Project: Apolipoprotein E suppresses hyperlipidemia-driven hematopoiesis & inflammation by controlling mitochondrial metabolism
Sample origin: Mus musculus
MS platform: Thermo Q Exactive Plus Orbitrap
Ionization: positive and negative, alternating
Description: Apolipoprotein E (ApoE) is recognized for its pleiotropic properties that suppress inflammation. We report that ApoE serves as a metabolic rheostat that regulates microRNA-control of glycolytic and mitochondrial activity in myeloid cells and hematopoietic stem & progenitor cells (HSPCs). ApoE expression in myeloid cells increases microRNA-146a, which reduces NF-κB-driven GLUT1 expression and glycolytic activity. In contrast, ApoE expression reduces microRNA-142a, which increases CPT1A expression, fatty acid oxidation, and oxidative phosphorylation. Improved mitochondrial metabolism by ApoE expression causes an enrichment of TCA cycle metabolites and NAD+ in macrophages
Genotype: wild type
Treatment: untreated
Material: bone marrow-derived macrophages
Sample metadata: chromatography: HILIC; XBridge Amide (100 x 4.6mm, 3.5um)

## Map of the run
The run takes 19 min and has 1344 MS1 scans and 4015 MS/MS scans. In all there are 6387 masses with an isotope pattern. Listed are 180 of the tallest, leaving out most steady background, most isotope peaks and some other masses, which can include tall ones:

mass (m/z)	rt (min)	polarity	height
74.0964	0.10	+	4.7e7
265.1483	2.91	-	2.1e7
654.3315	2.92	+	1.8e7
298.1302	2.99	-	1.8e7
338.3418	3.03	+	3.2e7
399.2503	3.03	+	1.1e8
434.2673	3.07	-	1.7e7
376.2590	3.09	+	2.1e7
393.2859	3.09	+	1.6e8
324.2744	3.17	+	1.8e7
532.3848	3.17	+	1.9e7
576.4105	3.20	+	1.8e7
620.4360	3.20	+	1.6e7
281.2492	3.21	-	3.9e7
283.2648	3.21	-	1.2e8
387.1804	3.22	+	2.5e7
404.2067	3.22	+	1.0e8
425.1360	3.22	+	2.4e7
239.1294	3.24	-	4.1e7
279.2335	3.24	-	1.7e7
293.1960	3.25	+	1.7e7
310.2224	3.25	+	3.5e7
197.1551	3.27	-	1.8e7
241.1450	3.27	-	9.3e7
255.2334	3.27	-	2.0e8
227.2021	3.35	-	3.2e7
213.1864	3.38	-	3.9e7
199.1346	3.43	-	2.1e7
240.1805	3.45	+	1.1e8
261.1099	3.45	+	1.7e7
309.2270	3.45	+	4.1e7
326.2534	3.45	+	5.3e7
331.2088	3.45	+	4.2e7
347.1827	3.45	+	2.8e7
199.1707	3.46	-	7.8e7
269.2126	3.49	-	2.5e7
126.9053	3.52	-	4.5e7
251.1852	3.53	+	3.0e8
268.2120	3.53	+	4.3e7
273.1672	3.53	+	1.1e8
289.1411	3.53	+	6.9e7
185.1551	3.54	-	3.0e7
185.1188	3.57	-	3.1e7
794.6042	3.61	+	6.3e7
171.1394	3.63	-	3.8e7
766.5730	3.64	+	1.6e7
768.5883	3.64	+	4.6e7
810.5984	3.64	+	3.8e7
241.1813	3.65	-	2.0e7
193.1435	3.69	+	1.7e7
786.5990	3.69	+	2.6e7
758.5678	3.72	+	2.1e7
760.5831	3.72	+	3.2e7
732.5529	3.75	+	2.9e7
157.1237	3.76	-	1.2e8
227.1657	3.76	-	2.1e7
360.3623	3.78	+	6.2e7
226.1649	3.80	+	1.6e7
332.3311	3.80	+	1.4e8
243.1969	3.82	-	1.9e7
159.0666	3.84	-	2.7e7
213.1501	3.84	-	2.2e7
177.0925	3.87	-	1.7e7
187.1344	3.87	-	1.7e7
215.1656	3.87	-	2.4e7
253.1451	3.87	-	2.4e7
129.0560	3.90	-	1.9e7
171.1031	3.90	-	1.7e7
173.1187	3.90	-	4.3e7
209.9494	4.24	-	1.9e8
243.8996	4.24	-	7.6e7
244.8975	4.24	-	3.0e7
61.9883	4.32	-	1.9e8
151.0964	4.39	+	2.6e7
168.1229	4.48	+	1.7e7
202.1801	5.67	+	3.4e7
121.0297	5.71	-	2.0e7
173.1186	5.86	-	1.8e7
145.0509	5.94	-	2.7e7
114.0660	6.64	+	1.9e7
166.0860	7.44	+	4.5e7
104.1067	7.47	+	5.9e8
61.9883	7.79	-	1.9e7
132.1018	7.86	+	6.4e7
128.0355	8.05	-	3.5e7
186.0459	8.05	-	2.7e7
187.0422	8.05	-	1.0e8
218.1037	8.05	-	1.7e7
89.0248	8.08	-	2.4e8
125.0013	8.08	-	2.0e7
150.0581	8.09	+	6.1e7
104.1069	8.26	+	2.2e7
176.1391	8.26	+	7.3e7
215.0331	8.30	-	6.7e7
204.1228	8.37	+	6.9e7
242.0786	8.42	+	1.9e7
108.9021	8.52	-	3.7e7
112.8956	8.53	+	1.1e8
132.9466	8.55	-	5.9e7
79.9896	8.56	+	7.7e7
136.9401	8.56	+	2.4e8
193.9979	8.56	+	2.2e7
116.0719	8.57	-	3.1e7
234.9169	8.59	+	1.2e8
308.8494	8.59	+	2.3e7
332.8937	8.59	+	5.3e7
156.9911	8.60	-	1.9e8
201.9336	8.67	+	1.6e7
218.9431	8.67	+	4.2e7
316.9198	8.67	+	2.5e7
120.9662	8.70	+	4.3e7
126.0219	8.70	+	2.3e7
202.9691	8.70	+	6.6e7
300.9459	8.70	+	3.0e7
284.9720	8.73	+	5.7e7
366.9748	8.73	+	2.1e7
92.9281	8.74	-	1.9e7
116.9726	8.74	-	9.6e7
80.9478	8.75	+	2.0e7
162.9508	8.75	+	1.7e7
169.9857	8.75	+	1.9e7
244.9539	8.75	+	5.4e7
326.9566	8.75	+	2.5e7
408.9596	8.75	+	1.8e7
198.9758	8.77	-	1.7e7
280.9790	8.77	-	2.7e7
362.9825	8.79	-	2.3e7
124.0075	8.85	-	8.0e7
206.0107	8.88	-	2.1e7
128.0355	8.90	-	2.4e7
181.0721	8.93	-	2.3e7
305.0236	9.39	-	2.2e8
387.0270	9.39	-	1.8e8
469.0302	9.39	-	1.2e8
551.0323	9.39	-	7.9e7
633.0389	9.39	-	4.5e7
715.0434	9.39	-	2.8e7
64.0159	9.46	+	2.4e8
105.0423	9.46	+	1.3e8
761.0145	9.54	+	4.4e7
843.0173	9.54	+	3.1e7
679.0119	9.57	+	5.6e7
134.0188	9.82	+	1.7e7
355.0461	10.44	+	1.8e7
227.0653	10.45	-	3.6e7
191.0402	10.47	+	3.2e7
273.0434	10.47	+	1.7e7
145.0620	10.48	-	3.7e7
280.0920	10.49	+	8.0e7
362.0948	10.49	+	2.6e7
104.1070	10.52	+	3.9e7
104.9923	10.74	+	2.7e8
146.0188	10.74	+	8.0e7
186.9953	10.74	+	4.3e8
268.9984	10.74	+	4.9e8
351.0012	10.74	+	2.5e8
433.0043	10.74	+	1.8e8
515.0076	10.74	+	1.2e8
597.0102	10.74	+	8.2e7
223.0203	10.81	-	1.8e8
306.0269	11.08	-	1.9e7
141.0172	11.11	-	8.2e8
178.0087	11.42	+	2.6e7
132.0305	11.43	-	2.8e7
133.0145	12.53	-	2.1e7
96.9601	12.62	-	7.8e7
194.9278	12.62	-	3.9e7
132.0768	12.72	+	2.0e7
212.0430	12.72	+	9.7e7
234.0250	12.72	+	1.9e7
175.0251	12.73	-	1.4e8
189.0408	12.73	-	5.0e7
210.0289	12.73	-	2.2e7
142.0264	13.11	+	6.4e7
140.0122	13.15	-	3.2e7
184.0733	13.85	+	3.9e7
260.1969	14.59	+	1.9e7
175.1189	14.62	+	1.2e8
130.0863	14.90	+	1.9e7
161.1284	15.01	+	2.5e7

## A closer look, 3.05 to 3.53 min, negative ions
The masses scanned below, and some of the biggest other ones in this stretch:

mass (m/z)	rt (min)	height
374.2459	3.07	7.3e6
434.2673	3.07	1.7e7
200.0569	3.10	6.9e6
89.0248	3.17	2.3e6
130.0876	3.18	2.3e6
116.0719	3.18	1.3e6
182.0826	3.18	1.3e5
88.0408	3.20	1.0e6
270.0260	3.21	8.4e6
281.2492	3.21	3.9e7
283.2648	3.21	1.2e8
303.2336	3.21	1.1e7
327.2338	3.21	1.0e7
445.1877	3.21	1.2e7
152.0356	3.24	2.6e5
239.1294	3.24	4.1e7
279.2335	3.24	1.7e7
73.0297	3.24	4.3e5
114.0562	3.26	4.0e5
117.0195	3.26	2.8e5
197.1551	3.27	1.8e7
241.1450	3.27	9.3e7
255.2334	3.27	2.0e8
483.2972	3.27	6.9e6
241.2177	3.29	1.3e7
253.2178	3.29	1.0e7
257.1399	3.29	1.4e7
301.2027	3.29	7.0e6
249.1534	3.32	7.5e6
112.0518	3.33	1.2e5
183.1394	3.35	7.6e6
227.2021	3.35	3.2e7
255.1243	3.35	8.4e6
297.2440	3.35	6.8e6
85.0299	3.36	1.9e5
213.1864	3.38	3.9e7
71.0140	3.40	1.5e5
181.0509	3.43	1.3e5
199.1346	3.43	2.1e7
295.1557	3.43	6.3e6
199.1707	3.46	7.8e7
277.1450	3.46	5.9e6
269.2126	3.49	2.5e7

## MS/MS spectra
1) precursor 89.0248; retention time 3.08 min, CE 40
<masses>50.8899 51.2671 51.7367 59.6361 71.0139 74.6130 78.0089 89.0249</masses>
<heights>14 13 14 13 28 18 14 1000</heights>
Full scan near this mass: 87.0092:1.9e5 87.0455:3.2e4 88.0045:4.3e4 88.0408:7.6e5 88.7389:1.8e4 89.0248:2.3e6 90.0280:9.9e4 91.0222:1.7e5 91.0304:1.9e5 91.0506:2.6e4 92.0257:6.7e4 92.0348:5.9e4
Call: Ion formula C3H5O3-; adduct and structure open. This scan alone may not settle the call.

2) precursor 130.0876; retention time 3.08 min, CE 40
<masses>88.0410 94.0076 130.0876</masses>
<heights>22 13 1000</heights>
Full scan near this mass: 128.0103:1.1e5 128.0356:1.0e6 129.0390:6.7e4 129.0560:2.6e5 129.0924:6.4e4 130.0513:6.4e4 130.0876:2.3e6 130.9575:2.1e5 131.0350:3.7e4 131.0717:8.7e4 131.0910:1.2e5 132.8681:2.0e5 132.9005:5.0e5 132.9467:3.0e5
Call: Ion formula C6H12NO2-; adduct and structure open. This scan alone may not settle the call. Estimated probability 0.97.
Peak formulas, by exact mass: 130.0876 C6H12NO2- (precursor); 88.0410 C3H6NO2- loss of C3H6

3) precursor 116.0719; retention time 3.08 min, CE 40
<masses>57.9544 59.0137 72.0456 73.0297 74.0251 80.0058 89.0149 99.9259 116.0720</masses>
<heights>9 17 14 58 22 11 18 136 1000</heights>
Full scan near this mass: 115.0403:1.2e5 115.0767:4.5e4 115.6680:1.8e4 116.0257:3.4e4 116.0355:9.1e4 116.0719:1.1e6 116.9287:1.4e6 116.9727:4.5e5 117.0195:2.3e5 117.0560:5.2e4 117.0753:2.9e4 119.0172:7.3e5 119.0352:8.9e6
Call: Ion formula C5H10NO2-; adduct and structure open.

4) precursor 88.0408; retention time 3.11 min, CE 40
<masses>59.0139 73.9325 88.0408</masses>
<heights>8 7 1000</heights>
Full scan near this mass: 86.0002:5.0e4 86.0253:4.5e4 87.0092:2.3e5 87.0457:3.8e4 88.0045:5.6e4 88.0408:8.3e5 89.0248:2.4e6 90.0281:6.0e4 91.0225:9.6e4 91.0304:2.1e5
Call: Best ion formula, uncertain: C3H6NO2-. This scan alone may not settle the call. Estimated probability 0.87.
Possible structures for C3H7NO2 [M-H]- (probability): beta-Alanine, NCCC(=O)O (0.22); not listed (0.78)
Peak formulas, by exact mass: 88.0408 C3H6NO2- (precursor); 59.0139 C2H3O2- loss of CH3N

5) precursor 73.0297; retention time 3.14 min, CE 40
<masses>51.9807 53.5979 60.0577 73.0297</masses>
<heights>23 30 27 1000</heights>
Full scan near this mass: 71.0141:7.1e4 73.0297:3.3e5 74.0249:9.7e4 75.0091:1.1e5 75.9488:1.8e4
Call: Ion formula C3H5O2-; adduct and structure open. May be an in-source fragment.

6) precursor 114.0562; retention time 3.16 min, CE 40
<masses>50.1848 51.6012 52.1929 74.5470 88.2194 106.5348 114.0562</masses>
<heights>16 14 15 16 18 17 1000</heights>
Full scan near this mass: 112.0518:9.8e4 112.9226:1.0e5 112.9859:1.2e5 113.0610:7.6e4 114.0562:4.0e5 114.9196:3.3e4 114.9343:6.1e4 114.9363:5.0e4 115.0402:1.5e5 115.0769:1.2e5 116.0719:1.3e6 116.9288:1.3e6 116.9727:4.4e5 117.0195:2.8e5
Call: Ion formula C5H8NO2-; adduct and structure open. This scan alone may not settle the call.

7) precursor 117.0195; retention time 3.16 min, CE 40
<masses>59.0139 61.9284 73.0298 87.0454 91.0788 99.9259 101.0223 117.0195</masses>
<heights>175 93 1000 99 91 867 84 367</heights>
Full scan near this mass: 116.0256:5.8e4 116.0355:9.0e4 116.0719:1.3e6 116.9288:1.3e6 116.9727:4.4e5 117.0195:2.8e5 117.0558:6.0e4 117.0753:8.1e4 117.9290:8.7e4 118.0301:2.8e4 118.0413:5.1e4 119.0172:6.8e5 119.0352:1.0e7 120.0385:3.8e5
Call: Ion formula C4H5O4-; adduct and structure open. This scan alone may not settle the call. Estimated probability 0.98. The spectrum may be mixed.
Peak formulas, by exact mass: 117.0195 C4H5O4- (precursor); 73.0298 C3H5O2- loss of CO2; 59.0139 C2H3O2- loss of C2H2O2

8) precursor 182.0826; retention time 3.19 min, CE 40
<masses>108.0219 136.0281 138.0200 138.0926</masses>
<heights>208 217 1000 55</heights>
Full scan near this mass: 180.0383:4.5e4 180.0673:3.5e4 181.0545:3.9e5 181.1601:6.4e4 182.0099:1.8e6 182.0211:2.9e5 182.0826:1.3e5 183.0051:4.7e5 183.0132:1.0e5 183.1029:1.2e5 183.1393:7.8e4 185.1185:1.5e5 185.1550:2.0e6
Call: Best ion formula, uncertain: C9H12NO3-. Estimated probability 0.58. The spectrum may be mixed.
Peak formulas, by exact mass: 138.0926 C8H12NO- loss of CO2; 138.0200 C6H4NO3- loss of C3H8; 108.0219 C6H4O2-•

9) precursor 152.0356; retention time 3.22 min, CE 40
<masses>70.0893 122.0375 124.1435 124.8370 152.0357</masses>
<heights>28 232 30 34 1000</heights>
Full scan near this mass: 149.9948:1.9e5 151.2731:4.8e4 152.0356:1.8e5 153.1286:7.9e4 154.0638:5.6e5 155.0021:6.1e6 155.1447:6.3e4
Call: Ion C7H6NO3-, likely [M-H]- of C7H7NO3; structure open.

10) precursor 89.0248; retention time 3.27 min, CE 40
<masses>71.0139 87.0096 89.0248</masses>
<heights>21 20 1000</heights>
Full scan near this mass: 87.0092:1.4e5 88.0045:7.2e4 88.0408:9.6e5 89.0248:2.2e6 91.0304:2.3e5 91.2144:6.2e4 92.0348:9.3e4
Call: Ion C3H5O3-, likely [M-H]- of C3H6O3; structure open. This scan alone may not settle the call. Estimated probability 0.92.
Peak formulas, by exact mass: 89.0248 C3H5O3- (precursor); 71.0139 C3H3O2- loss of H2O

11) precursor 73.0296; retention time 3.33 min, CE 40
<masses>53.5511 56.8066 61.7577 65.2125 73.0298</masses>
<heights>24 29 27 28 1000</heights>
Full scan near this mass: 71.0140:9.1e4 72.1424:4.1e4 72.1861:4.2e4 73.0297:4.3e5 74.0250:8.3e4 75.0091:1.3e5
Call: Ion formula C3H5O2-; adduct and structure open. May be an in-source fragment.

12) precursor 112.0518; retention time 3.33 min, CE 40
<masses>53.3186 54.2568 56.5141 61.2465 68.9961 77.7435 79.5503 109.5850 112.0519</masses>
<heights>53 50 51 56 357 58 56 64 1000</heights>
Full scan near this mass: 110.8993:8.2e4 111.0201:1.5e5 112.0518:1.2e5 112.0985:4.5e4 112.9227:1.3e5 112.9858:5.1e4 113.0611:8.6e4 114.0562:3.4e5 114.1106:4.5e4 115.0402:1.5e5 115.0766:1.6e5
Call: Ion formula C4H6N3O-; adduct and structure open. This scan alone may not settle the call.

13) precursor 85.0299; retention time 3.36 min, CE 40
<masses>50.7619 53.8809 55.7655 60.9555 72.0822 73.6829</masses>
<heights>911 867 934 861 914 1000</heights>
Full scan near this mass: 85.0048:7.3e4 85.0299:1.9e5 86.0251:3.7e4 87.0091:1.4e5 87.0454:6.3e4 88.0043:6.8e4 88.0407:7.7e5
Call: Ion formula C4H5O2-; adduct and structure open. This ion alone may not settle the call. Much of the strong signal is not assigned to this ion.

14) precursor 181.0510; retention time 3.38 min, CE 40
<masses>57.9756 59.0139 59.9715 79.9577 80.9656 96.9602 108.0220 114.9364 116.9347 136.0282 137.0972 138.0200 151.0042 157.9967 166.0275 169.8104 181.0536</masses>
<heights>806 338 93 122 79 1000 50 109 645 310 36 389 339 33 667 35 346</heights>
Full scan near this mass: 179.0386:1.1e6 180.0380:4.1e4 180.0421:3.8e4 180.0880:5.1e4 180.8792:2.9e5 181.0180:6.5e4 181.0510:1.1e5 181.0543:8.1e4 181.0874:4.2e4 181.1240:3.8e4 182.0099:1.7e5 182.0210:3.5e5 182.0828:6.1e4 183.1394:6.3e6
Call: Ion formula C9H9O4-; adduct and structure open. Much of the strong signal is not assigned to this ion. The spectrum may be mixed.

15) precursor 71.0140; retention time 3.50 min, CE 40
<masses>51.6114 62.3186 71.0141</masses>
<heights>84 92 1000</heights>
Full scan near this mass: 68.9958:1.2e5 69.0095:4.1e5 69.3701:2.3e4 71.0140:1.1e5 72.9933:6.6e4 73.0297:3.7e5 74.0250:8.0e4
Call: Ion formula C3H3O2-; adduct and structure open. This scan alone may not settle the call.

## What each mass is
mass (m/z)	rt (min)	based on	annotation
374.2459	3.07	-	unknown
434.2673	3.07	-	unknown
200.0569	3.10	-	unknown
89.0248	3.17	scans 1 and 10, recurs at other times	probably C3H6O3 [M-H]- (perhaps background, or a peak's tail)
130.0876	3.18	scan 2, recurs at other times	probably C6H12NO2- (perhaps background, or a peak's tail)
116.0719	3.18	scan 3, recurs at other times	probably C5H10NO2- (perhaps background, or a peak's tail)
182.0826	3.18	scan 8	tentatively C9H12NO3- (the spectrum may be mixed)
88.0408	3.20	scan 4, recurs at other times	tentatively C3H6NO2- (perhaps background, or a peak's tail)
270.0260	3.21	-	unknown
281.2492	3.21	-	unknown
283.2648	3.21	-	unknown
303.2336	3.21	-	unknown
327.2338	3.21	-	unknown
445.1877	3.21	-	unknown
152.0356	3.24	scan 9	probably C7H7NO3 [M-H]-
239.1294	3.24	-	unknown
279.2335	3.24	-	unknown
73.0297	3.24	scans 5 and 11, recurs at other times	probably C3H5O2- (perhaps background, or a peak's tail)
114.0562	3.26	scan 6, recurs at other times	probably C5H8NO2- (perhaps background, or a peak's tail)
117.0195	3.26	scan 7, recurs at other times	probably C4H5O4- (the spectrum may be mixed) (perhaps background, or a peak's tail)
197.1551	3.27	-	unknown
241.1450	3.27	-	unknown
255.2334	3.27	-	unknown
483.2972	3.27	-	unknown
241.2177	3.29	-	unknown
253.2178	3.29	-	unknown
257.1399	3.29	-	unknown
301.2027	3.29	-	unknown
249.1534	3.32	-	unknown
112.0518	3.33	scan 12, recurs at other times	probably C4H6N3O- (perhaps background, or a peak's tail)
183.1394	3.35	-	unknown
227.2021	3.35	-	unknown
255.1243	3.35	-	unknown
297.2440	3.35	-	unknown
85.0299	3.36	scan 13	probably C4H5O2- (the spectrum may be mixed)
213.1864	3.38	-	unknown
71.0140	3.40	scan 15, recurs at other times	probably C3H3O2- (perhaps background, or a peak's tail)
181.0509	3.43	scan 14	probably C9H9O4- (the spectrum may be mixed)
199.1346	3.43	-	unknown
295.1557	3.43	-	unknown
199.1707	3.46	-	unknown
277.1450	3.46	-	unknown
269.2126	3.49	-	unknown